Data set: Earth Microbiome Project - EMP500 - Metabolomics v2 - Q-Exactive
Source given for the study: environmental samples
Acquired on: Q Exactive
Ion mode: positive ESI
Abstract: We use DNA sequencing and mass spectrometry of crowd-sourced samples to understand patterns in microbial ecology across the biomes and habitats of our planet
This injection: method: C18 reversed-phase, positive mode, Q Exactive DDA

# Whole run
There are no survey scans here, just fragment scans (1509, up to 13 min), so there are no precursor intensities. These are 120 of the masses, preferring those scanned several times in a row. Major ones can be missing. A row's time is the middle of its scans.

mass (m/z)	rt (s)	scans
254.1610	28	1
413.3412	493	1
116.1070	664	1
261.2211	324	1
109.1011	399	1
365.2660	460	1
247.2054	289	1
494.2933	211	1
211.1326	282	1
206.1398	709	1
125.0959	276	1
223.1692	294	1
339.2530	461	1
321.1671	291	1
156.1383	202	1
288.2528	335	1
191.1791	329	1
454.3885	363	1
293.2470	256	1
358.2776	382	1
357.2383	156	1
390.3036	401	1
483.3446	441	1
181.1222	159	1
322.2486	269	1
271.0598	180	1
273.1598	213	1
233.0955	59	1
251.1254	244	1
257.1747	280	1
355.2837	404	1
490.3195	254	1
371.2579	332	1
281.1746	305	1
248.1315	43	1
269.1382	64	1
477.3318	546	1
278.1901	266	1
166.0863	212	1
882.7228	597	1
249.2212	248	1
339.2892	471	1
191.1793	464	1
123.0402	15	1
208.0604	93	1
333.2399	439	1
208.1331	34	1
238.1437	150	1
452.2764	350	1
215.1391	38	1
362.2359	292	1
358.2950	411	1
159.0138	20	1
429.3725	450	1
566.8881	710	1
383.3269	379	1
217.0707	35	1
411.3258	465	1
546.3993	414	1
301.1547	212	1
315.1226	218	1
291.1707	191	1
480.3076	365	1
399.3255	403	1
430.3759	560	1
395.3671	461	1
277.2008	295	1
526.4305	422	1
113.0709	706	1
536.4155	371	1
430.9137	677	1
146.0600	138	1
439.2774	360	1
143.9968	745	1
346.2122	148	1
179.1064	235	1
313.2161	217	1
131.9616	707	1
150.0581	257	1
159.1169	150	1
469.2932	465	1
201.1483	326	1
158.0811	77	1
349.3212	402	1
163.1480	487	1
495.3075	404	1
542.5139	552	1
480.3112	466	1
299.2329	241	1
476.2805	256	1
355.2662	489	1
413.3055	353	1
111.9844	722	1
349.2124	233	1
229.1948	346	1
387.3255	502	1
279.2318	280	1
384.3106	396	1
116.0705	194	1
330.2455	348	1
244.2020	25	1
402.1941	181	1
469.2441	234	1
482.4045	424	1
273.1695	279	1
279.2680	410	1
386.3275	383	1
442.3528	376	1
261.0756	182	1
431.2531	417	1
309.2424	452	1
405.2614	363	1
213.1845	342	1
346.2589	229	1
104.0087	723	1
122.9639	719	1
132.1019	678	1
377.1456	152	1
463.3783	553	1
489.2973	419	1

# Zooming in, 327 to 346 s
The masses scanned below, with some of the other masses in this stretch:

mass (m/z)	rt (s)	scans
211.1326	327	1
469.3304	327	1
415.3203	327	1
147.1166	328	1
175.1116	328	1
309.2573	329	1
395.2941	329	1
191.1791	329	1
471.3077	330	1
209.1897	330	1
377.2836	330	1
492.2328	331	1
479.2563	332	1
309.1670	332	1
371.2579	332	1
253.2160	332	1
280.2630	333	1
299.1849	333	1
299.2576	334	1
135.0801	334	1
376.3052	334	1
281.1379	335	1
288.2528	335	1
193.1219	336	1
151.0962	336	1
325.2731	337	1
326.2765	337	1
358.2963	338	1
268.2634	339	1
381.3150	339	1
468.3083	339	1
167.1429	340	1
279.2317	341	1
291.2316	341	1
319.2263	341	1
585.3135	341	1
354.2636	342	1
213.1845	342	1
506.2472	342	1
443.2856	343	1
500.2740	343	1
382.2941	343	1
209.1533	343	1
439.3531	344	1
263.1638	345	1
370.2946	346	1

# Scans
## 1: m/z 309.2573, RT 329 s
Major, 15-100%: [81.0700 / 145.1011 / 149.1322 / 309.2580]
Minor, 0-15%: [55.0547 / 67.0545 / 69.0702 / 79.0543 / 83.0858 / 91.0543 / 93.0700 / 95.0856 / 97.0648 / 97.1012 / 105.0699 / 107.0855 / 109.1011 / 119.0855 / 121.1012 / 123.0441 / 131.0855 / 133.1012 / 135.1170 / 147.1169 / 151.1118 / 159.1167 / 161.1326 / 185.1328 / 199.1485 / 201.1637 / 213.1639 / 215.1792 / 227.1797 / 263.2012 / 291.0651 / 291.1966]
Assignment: Tentative composition C23H33+. The call may need more than this one scan. (p = 0.59).
Peaks: 55.0547 = C4H7+; 67.0545 = C5H7+; 69.0702 = C5H9+; 79.0543 = C6H7+; 81.0700 = C6H9+; 83.0858 = C6H11+; 91.0543 = C7H7+; 93.0700 = C7H9+; 95.0856 = C7H11+; 97.1012 = C7H13+; 105.0699 = C8H9+; 107.0855 = C8H11+; 109.1011 = C8H13+; 119.0855 = C9H11+ loss of C14H22; 131.0855 = C10H11+ loss of C13H22; 133.1012 = C10H13+ loss of C13H20; 135.1170 = C10H15+ loss of C13H18; 145.1011 = C11H13+ loss of C12H20; 147.1169 = C11H15+ loss of C12H18; 149.1322 = C11H17+ loss of C12H16; 159.1167 = C12H15+ loss of C11H18; 161.1326 = C12H17+ loss of C11H16; 185.1328 = C14H17+ loss of C9H16; 199.1485 = C15H19+ loss of C8H14; 201.1637 = C15H21+ loss of C8H12; 213.1639 = C16H21+ loss of C7H12; 215.1792 = C16H23+ loss of C7H10; 227.1797 = C17H23+ loss of C6H10; 309.2580 = C23H33+ (precursor)

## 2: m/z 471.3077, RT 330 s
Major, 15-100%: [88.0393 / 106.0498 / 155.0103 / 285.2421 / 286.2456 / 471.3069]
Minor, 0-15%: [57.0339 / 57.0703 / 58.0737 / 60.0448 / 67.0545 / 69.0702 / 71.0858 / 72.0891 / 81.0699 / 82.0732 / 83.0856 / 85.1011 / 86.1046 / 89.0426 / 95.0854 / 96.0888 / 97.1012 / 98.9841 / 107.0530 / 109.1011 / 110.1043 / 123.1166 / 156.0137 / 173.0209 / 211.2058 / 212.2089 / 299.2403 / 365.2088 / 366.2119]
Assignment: Tentative composition C27H44NaO5+. Another ion of the same compound would help confirm this.

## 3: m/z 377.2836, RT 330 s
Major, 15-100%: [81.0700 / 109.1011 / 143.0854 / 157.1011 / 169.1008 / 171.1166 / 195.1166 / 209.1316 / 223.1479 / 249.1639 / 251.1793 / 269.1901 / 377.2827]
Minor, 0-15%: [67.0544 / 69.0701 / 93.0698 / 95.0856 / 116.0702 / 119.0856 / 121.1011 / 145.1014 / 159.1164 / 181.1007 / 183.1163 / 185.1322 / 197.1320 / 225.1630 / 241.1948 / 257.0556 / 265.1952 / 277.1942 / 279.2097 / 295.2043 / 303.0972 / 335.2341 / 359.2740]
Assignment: Composition C27H37O+; not identified further. (p = 0.92).
Peaks: 67.0544 = C5H7+; 69.0701 = C5H9+; 81.0700 = C6H9+; 93.0698 = C7H9+; 95.0856 = C7H11+; 109.1011 = C8H13+; 119.0856 = C9H11+; 143.0854 = C11H11+; 145.1014 = C11H13+; 157.1011 = C12H13+; 159.1164 = C12H15+; 169.1008 = C13H13+; 171.1166 = C13H15+; 181.1007 = C14H13+ loss of C13H24O; 183.1163 = C14H15+ loss of C13H22O; 185.1322 = C14H17+ loss of C13H20O; 195.1166 = C15H15+ loss of C12H22O; 197.1320 = C15H17+ loss of C12H20O; 209.1316 = C16H17+ loss of C11H20O; 223.1479 = C17H19+ loss of C10H18O; 225.1630 = C17H21+ loss of C10H16O; 241.1948 = C18H25+ loss of C9H12O; 249.1639 = C19H21+ loss of C8H16O; 251.1793 = C19H23+ loss of C8H14O; 265.1952 = C20H25+ loss of C7H12O; 269.1901 = C19H25O+ loss of C8H12; 277.1942 = C21H25+ loss of C6H12O; 279.2097 = C21H27+ loss of C6H10O; 359.2740 = C27H35+ loss of H2O; 377.2827 = C27H37O+ (precursor)

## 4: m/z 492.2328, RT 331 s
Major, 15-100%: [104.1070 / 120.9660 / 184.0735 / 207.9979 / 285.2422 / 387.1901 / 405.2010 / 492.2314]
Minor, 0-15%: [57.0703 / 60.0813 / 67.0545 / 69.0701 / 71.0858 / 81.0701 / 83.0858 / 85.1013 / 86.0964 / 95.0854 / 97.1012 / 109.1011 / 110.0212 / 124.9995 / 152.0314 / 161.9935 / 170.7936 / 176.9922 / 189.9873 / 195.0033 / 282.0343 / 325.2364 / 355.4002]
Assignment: Tentatively the lipid LPS 14:0 (C20H40NO9P, [M+Na]+). (p = 0.67).
Peaks: 57.0703 = C4H9+; 71.0858 = C5H11+; 81.0701 = C6H9+; 85.1013 = C6H13+; 86.0964 = C5H12N+; 95.0854 = C7H11+; 104.1070 = C5H14NO+; 109.1011 = C8H13+; 110.0212 = C3H5NNaO2+; 176.9922 = C3H7NaO5P+; 195.0033 = C3H9NaO6P+; 207.9979 = C3H8NNaO6P+; 285.2422 = C17H33O3+; 325.2364 = C19H33O4+; 387.1901 = C17H33NaO6P+ loss of C3H7NO3; 405.2010 = C17H35NaO7P+ loss of C3H5NO2; 492.2314 = C20H40NNaO9P+ (precursor)

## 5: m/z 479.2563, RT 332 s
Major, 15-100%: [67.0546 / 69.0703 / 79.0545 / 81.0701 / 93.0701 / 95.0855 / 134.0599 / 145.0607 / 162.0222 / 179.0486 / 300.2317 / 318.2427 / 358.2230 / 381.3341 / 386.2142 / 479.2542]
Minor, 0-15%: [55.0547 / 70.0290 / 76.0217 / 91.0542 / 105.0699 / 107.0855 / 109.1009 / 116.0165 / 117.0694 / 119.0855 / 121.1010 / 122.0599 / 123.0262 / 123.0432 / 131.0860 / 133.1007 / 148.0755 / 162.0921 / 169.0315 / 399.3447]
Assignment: By mass alone: 145.0607 C5H9N2O3+, 133.1007 C10H13+, 122.0599 C7H8NO+, 119.0855 C9H11+, 117.0694 C9H9+, 109.1009 C8H13+, 107.0855 C8H11+, 105.0699 C8H9+, 95.0855 C7H11+, 93.0701 C7H9+, 91.0542 C7H7+, 81.0701 C6H9+, 79.0545 C6H7+, 70.0290 C3H4NO+, 69.0703 C5H9+, 67.0546 C5H7+. Ranked ion formulas (unconfirmed): C25H39N2O5S+ 0.14. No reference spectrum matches.

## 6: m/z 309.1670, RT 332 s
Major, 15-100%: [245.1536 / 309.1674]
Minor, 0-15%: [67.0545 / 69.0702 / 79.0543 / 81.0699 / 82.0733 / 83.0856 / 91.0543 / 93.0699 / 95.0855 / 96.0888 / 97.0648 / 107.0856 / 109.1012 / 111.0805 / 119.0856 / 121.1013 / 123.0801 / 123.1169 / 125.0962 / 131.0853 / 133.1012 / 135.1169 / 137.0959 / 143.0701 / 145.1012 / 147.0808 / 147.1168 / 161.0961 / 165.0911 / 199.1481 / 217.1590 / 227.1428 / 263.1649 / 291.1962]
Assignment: Composition C15H26NaO5+; not identified further. Another ion of the same compound would help confirm this. (p = 0.95).
Peaks: 67.0545 = C5H7+; 69.0702 = C5H9+; 79.0543 = C6H7+; 81.0699 = C6H9+; 83.0856 = C6H11+; 91.0543 = C7H7+; 93.0699 = C7H9+; 95.0855 = C7H11+; 97.0648 = C6H9O+; 107.0856 = C8H11+; 109.1012 = C8H13+; 111.0805 = C7H11O+ loss of C8H15NaO4; 119.0856 = C9H11+; 123.0801 = C8H11O+ loss of C7H15NaO4; 123.1169 = C9H15+ loss of C6H11NaO5; 125.0962 = C8H13O+ loss of C7H13NaO4; 131.0853 = C10H11+; 133.1012 = C10H13+; 135.1169 = C10H15+ loss of C5H11NaO5; 137.0959 = C9H13O+ loss of C6H13NaO4; 143.0701 = C7H11O3+ loss of C8H15NaO2; 145.1012 = C11H13+; 147.0808 = C10H11O+; 147.1168 = C11H15+; 161.0961 = C11H13O+; 165.0911 = C10H13O2+; 217.1590 = C15H21O+; 309.1674 = C15H26NaO5+ (precursor)

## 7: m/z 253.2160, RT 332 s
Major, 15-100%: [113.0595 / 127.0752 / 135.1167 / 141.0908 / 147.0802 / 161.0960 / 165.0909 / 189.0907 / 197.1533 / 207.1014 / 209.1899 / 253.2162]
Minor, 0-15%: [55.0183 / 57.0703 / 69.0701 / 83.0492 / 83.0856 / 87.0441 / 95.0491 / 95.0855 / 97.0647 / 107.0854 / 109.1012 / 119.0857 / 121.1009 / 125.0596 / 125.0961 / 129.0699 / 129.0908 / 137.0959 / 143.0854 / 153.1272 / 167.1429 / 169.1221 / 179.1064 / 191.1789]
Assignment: Tentative composition C16H29O2+. (p = 0.60).
Peaks: 55.0183 = C3H3O+ loss of C13H26O; 57.0703 = C4H9+ loss of C12H20O2; 69.0701 = C5H9+ loss of C11H20O2; 83.0492 = C5H7O+ loss of C11H22O; 83.0856 = C6H11+ loss of C10H18O2; 87.0441 = C4H7O2+ loss of C12H22; 95.0491 = C6H7O+ loss of C10H22O; 95.0855 = C7H11+ loss of C9H18O2; 97.0647 = C6H9O+ loss of C10H20O; 107.0854 = C8H11+ loss of C8H18O2; 109.1012 = C8H13+ loss of C8H16O2; 113.0595 = C6H9O2+ loss of C10H20; 119.0857 = C9H11+; 125.0596 = C7H9O2+ loss of C9H20; 125.0961 = C8H13O+ loss of C8H16O; 127.0752 = C7H11O2+ loss of C9H18; 129.0908 = C7H13O2+ loss of C9H16; 135.1167 = C10H15+ loss of C6H14O2; 137.0959 = C9H13O+ loss of C7H16O; 141.0908 = C8H13O2+ loss of C8H16; 153.1272 = C10H17O+ loss of C6H12O; 167.1429 = C11H19O+ loss of C5H10O; 169.1221 = C10H17O2+ loss of C6H12; 191.1789 = C14H23+ loss of C2H6O2; 197.1533 = C12H21O2+ loss of C4H8; 209.1899 = C14H25O+ loss of C2H4O; 253.2162 = C16H29O2+ (precursor)

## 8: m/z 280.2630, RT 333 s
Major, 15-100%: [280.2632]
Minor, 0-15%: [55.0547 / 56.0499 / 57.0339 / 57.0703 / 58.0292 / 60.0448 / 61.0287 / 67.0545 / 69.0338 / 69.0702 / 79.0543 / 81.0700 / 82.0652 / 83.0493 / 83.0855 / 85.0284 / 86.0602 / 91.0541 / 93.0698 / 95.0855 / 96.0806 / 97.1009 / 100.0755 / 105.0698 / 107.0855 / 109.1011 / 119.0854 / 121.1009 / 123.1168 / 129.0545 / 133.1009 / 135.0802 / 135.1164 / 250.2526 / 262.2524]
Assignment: Tentatively the lipid SPB 18:2;O2 (C18H35NO2, [M+H-H2O]+). (p = 0.66).
Peaks: 55.0547 = C4H7+; 56.0499 = C3H6N+; 57.0339 = C3H5O+; 57.0703 = C4H9+; 58.0292 = C2H4NO+; 60.0448 = C2H6NO+; 67.0545 = C5H7+; 69.0338 = C4H5O+; 69.0702 = C5H9+; 79.0543 = C6H7+; 81.0700 = C6H9+ loss of C12H25NO; 82.0652 = C5H8N+ loss of C13H26O; 83.0493 = C5H7O+ loss of C13H27N; 83.0855 = C6H11+ loss of C12H23NO; 86.0602 = C4H8NO+ loss of C14H26; 91.0541 = C7H7+; 93.0698 = C7H9+ loss of C11H25NO; 95.0855 = C7H11+ loss of C11H23NO; 96.0806 = C6H10N+ loss of C12H24O; 97.1009 = C7H13+ loss of C11H21NO; 100.0755 = C5H10NO+ loss of C13H24; 105.0698 = C8H9+; 107.0855 = C8H11+ loss of C10H23NO; 109.1011 = C8H13+ loss of C10H21NO; 119.0854 = C9H11+; 123.1168 = C9H15+ loss of C9H19NO; 133.1009 = C10H13+; 135.0802 = C9H11O+; 135.1164 = C10H15+ loss of C8H19NO; 250.2526 = C17H32N+ loss of CH2O; 262.2524 = C18H32N+ loss of H2O; 280.2632 = C18H34NO+ (precursor)

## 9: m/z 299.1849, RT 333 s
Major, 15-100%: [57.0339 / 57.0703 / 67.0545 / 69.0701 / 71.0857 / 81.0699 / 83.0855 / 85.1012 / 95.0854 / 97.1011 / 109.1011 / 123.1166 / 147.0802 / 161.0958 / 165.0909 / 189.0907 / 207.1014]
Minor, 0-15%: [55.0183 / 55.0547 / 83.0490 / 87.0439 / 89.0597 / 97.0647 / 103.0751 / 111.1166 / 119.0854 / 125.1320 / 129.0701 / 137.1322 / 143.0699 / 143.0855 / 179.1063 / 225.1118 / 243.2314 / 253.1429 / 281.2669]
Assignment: Tentative composition C16H27O5+. Another ion of the same compound would help confirm this. (p = 0.76).
Peaks: 55.0547 = C4H7+; 57.0339 = C3H5O+; 57.0703 = C4H9+; 67.0545 = C5H7+; 69.0701 = C5H9+; 71.0857 = C5H11+; 81.0699 = C6H9+; 83.0855 = C6H11+; 85.1012 = C6H13+; 87.0439 = C4H7O2+; 89.0597 = C4H9O2+; 95.0854 = C7H11+; 97.0647 = C6H9O+; 97.1011 = C7H13+; 103.0751 = C5H11O2+ loss of C11H16O3; 109.1011 = C8H13+ loss of C8H14O5; 111.1166 = C8H15+ loss of C8H12O5; 119.0854 = C9H11+ loss of C7H16O5; 123.1166 = C9H15+ loss of C7H12O5; 129.0701 = C10H9+; 137.1322 = C10H17+ loss of C6H10O5; 143.0699 = C7H11O3+ loss of C9H16O2; 143.0855 = C11H11+; 147.0802 = C10H11O+; 161.0958 = C11H13O+; 165.0909 = C10H13O2+ loss of C6H14O3; 179.1063 = C11H15O2+ loss of C5H12O3; 225.1118 = C12H17O4+ loss of C4H10O; 253.1429 = C14H21O4+ loss of C2H6O

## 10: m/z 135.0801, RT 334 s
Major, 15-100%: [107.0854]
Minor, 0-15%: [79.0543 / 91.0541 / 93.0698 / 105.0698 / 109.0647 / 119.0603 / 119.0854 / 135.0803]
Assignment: Likely formula C9H10O ([M+H]+, ion C9H11O+). (p = 0.88). Likely class: Benzene and substituted derivatives.
Peaks: 79.0543 = C6H7+ loss of C3H4O; 91.0541 = C7H7+ loss of C2H4O; 93.0698 = C7H9+ loss of C2H2O; 105.0698 = C8H9+ loss of CH2O; 107.0854 = C8H11+ loss of CO; 109.0647 = C7H9O+ loss of C2H2; 135.0803 = C9H11O+ (precursor)
Candidates for C9H10O [M+H]+, with the chance of each: 3,4-Dimethylbenzaldehyde, Cc1ccc(C=O)cc1C (0.15); 2,4-Dimethylbenzaldehyde, Cc1ccc(C=O)c(C)c1 (0.07); 3,5-Dimethylbenzaldehyde, Cc1cc(C)cc(C=O)c1 (0.04); something else (0.74)

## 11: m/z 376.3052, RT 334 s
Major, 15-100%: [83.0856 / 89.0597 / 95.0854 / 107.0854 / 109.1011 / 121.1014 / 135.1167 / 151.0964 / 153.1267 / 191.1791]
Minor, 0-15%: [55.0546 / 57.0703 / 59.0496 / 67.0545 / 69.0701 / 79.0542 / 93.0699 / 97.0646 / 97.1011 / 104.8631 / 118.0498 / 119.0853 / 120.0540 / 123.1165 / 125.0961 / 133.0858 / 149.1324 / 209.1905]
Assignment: Likely formula C20H38O5 ([M+NH4]+, ion C20H42NO5+). (p = 0.89).
Peaks: 57.0703 = C4H9+; 59.0496 = C3H7O+; 69.0701 = C5H9+; 83.0856 = C6H11+; 93.0699 = C7H9+; 95.0854 = C7H11+; 97.0646 = C6H9O+; 107.0854 = C8H11+; 109.1011 = C8H13+; 119.0853 = C9H11+; 123.1165 = C9H15+; 135.1167 = C10H15+; 149.1324 = C11H17+; 151.0964 = C6H15O4+; 153.1267 = C10H17O+; 191.1791 = C14H23+

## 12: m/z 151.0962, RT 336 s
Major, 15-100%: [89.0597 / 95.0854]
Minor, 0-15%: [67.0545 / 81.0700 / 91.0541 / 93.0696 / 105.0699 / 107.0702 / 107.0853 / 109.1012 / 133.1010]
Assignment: Tentatively Triethylene glycol, OCCOCCOCCO or a related isomer (C6H14O4, [M+H]+). (p = 0.52).
Peaks: 67.0545 = C5H7+; 89.0597 = C4H9O2+ loss of C2H6O2
Candidates for C6H14O4 [M+H]+, with the chance of each: Triethylene glycol, OCCOCCOCCO (0.47); something else (0.53)

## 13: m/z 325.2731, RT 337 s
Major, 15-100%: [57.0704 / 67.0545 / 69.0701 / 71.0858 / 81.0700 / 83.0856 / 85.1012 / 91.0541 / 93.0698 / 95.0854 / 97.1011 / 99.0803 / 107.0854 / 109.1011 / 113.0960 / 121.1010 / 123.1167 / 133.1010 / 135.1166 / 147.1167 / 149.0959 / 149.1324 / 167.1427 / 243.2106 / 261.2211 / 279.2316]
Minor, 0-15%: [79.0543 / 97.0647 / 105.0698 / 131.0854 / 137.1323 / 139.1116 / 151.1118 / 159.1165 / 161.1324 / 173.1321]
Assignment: Likely formula C20H36O3 ([M+H]+, ion C20H37O3+). (p = 0.84). Likely class: Fatty Acyls.
Peaks: 57.0704 = C4H9+; 67.0545 = C5H7+; 69.0701 = C5H9+; 71.0858 = C5H11+; 79.0543 = C6H7+; 81.0700 = C6H9+; 83.0856 = C6H11+; 85.1012 = C6H13+; 91.0541 = C7H7+; 93.0698 = C7H9+; 95.0854 = C7H11+; 97.0647 = C6H9O+; 97.1011 = C7H13+; 99.0803 = C6H11O+; 105.0698 = C8H9+; 107.0854 = C8H11+; 109.1011 = C8H13+; 113.0960 = C7H13O+; 123.1167 = C9H15+; 131.0854 = C10H11+; 133.1010 = C10H13+; 135.1166 = C10H15+ loss of C10H22O3; 137.1323 = C10H17+ loss of C10H20O3; 139.1116 = C9H15O+ loss of C11H22O2; 147.1167 = C11H15+; 149.0959 = C10H13O+; 149.1324 = C11H17+ loss of C9H20O3; 151.1118 = C10H15O+ loss of C10H22O2; 159.1165 = C12H15+; 161.1324 = C12H17+; 167.1427 = C11H19O+ loss of C9H18O2; 173.1321 = C13H17+; 243.2106 = C18H27+; 261.2211 = C18H29O+; 279.2316 = C18H31O2+ loss of C2H6O

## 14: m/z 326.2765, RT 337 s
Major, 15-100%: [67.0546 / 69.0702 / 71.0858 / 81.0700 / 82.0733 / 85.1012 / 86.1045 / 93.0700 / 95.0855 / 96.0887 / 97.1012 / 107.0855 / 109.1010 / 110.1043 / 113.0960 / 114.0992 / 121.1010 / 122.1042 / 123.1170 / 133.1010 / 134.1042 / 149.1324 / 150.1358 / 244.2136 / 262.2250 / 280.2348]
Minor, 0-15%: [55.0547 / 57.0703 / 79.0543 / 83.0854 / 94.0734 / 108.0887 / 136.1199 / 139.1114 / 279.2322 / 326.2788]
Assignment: Tentative composition C20H37O3+. What was isolated is the M+1 isotope of that ion. (p = 0.72)

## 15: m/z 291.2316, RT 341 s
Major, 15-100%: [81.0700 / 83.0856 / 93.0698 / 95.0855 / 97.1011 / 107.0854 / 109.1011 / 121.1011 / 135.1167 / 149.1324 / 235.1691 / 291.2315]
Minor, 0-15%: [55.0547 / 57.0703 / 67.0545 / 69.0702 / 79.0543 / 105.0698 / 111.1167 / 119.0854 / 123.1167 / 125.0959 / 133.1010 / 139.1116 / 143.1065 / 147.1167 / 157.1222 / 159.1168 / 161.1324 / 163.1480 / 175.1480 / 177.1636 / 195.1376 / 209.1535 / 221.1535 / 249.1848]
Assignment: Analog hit: FA 18:3;O | [M+H-H2O]+ | delta +14.0157 | +CH2. That gives C19H31O2+. Likely change: one more CH2 (methylated form or homolog). The formula is firmer than the structure.
Peaks: 55.0547 = C4H7+; 57.0703 = C4H9+; 67.0545 = C5H7+; 69.0702 = C5H9+; 79.0543 = C6H7+; 81.0700 = C6H9+; 83.0856 = C6H11+; 93.0698 = C7H9+ loss of C12H22O2; 95.0855 = C7H11+ loss of C12H20O2; 97.1011 = C7H13+ loss of C12H18O2; 105.0698 = C8H9+ loss of C11H22O2; 107.0854 = C8H11+ loss of C11H20O2; 109.1011 = C8H13+ loss of C11H18O2; 111.1167 = C8H15+ loss of C11H16O2; 119.0854 = C9H11+ loss of C10H20O2; 123.1167 = C9H15+ loss of C10H16O2; 125.0959 = C8H13O+ loss of C11H18O; 133.1010 = C10H13+ loss of C9H18O2; 135.1167 = C10H15+ loss of C9H16O2; 147.1167 = C11H15+ loss of C8H16O2; 149.1324 = C11H17+ loss of C8H14O2; 159.1168 = C12H15+ loss of C7H16O2; 161.1324 = C12H17+ loss of C7H14O2; 163.1480 = C12H19+ loss of C7H12O2; 175.1480 = C13H19+ loss of C6H12O2; 177.1636 = C13H21+ loss of C6H10O2; 221.1535 = C14H21O2+ loss of C5H10; 235.1691 = C15H23O2+ loss of C4H8; 249.1848 = C16H25O2+ loss of C3H6; 291.2315 = C19H31O2+ (precursor)

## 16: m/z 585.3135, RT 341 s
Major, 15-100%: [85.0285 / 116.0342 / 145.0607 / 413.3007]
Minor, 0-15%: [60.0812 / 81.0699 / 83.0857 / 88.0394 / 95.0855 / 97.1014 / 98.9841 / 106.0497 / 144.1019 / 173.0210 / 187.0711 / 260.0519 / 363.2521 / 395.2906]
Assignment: Likely formula C25H49N2O11P ([M+H]+, ion C25H50N2O11P+). (p = 0.72).
Peaks: 85.0285 = C4H5O2+; 88.0394 = C3H6NO2+; 98.9841 = H4O4P+; 106.0497 = C3H8NO3+; 116.0342 = C4H6NO3+; 145.0607 = C5H9N2O3+; 173.0210 = C3H10O6P+; 187.0711 = C7H11N2O4+; 260.0519 = C6H15NO8P+; 395.2906 = C22H39N2O4+; 413.3007 = C22H41N2O5+ loss of C3H9O6P
Candidates for C25H49N2O11P [M+H]+, with the chance of each: CC(C)CCCCCCCCCCCC(O)CC(=O)NCC(=O)NC(COP(=O)(O)OCC(O)CO)C(=O)O (in silico) (0.15); something else (0.85)

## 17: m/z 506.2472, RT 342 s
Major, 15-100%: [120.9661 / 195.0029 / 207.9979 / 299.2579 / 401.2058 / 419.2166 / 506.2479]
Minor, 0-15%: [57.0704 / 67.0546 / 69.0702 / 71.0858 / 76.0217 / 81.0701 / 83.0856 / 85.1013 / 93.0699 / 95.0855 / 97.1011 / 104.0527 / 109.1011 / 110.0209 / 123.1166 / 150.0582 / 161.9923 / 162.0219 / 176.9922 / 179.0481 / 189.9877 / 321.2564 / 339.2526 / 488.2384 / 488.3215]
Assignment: Tentatively the lipid LPS 15:0 (C21H42NO9P, [M+Na]+). (p = 0.66).
Peaks: 57.0704 = C4H9+; 67.0546 = C5H7+; 69.0702 = C5H9+; 71.0858 = C5H11+; 81.0701 = C6H9+; 83.0856 = C6H11+; 85.1013 = C6H13+; 95.0855 = C7H11+; 109.1011 = C8H13+; 110.0209 = C3H5NNaO2+; 176.9922 = C3H7NaO5P+; 189.9877 = C3H6NNaO5P+; 195.0029 = C3H9NaO6P+; 207.9979 = C3H8NNaO6P+; 299.2579 = C18H35O3+; 339.2526 = C20H35O4+; 401.2058 = C18H35NaO6P+ loss of C3H7NO3; 419.2166 = C18H37NaO7P+ loss of C3H5NO2; 506.2479 = C21H42NNaO9P+ (precursor)

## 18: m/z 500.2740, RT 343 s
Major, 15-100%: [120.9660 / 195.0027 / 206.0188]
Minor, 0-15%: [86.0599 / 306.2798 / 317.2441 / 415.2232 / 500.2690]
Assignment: Composition C23H44NNaO7P+; not identified further. Another ion of the same compound would help confirm this. (p = 0.92).
Peaks: 195.0027 = C3H9NaO6P+; 206.0188 = C4H10NNaO5P+; 317.2441 = C19H34NaO2+ loss of C4H10NO5P; 500.2690 = C23H44NNaO7P+ (precursor)

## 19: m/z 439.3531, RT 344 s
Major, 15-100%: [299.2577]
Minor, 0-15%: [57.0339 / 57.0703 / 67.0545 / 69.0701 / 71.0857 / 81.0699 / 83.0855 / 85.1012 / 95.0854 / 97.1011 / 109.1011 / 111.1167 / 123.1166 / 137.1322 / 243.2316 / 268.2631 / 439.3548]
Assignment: Likely formula C25H46N2O4 ([M+H]+, ion C25H47N2O4+). This scan alone may not settle the call. (p = 0.83).
Peaks: 57.0339 = C3H5O+; 57.0703 = C4H9+; 69.0701 = C5H9+; 71.0857 = C5H11+; 81.0699 = C6H9+; 83.0855 = C6H11+; 85.1012 = C6H13+; 95.0854 = C7H11+; 97.1011 = C7H13+; 109.1011 = C8H13+; 299.2577 = C18H35O3+ loss of C7H12N2O; 439.3548 = C25H47N2O4+ (precursor)

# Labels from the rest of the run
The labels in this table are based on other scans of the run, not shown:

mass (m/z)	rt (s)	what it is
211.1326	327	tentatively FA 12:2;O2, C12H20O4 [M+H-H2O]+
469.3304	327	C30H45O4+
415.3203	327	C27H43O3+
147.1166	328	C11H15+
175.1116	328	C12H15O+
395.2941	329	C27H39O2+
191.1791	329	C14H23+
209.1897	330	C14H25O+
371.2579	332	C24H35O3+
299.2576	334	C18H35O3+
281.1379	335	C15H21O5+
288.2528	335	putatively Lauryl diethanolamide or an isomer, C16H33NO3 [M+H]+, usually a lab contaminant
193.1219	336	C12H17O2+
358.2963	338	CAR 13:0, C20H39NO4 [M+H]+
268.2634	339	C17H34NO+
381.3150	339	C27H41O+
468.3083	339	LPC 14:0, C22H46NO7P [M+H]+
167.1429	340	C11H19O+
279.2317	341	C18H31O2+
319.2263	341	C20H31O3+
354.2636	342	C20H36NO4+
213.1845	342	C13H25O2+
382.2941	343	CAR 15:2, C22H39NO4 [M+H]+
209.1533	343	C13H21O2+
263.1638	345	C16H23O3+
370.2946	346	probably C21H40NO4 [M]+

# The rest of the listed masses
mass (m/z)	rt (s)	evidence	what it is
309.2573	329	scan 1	tentatively C23H33+
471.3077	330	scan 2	tentatively C27H44NaO5+
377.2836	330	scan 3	C27H37O+
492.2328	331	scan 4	tentatively LPS 14:0, C20H40NO9P [M+Na]+
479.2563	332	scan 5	unknown
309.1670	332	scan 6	probably C15H26NaO5+
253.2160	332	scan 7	tentatively C16H29O2+
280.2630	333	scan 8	tentatively SPB 18:2;O2, C18H35NO2 [M+H-H2O]+
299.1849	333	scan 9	tentatively C16H27O5+
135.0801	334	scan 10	probably C9H10O [M+H]+
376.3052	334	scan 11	probably C20H38O5 [M+NH4]+
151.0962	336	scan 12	tentatively Triethylene glycol or an isomer, C6H14O4 [M+H]+, usually a lab contaminant
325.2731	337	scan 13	probably C20H36O3 [M+H]+
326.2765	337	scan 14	perhaps an isotope peak of C20H37O3+
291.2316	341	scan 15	C19H31O2+
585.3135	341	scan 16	probably C25H49N2O11P [M+H]+
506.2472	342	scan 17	tentatively LPS 15:0, C21H42NO9P [M+Na]+
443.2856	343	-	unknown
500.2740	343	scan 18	probably C23H44NNaO7P+
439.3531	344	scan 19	probably C25H46N2O4 [M+H]+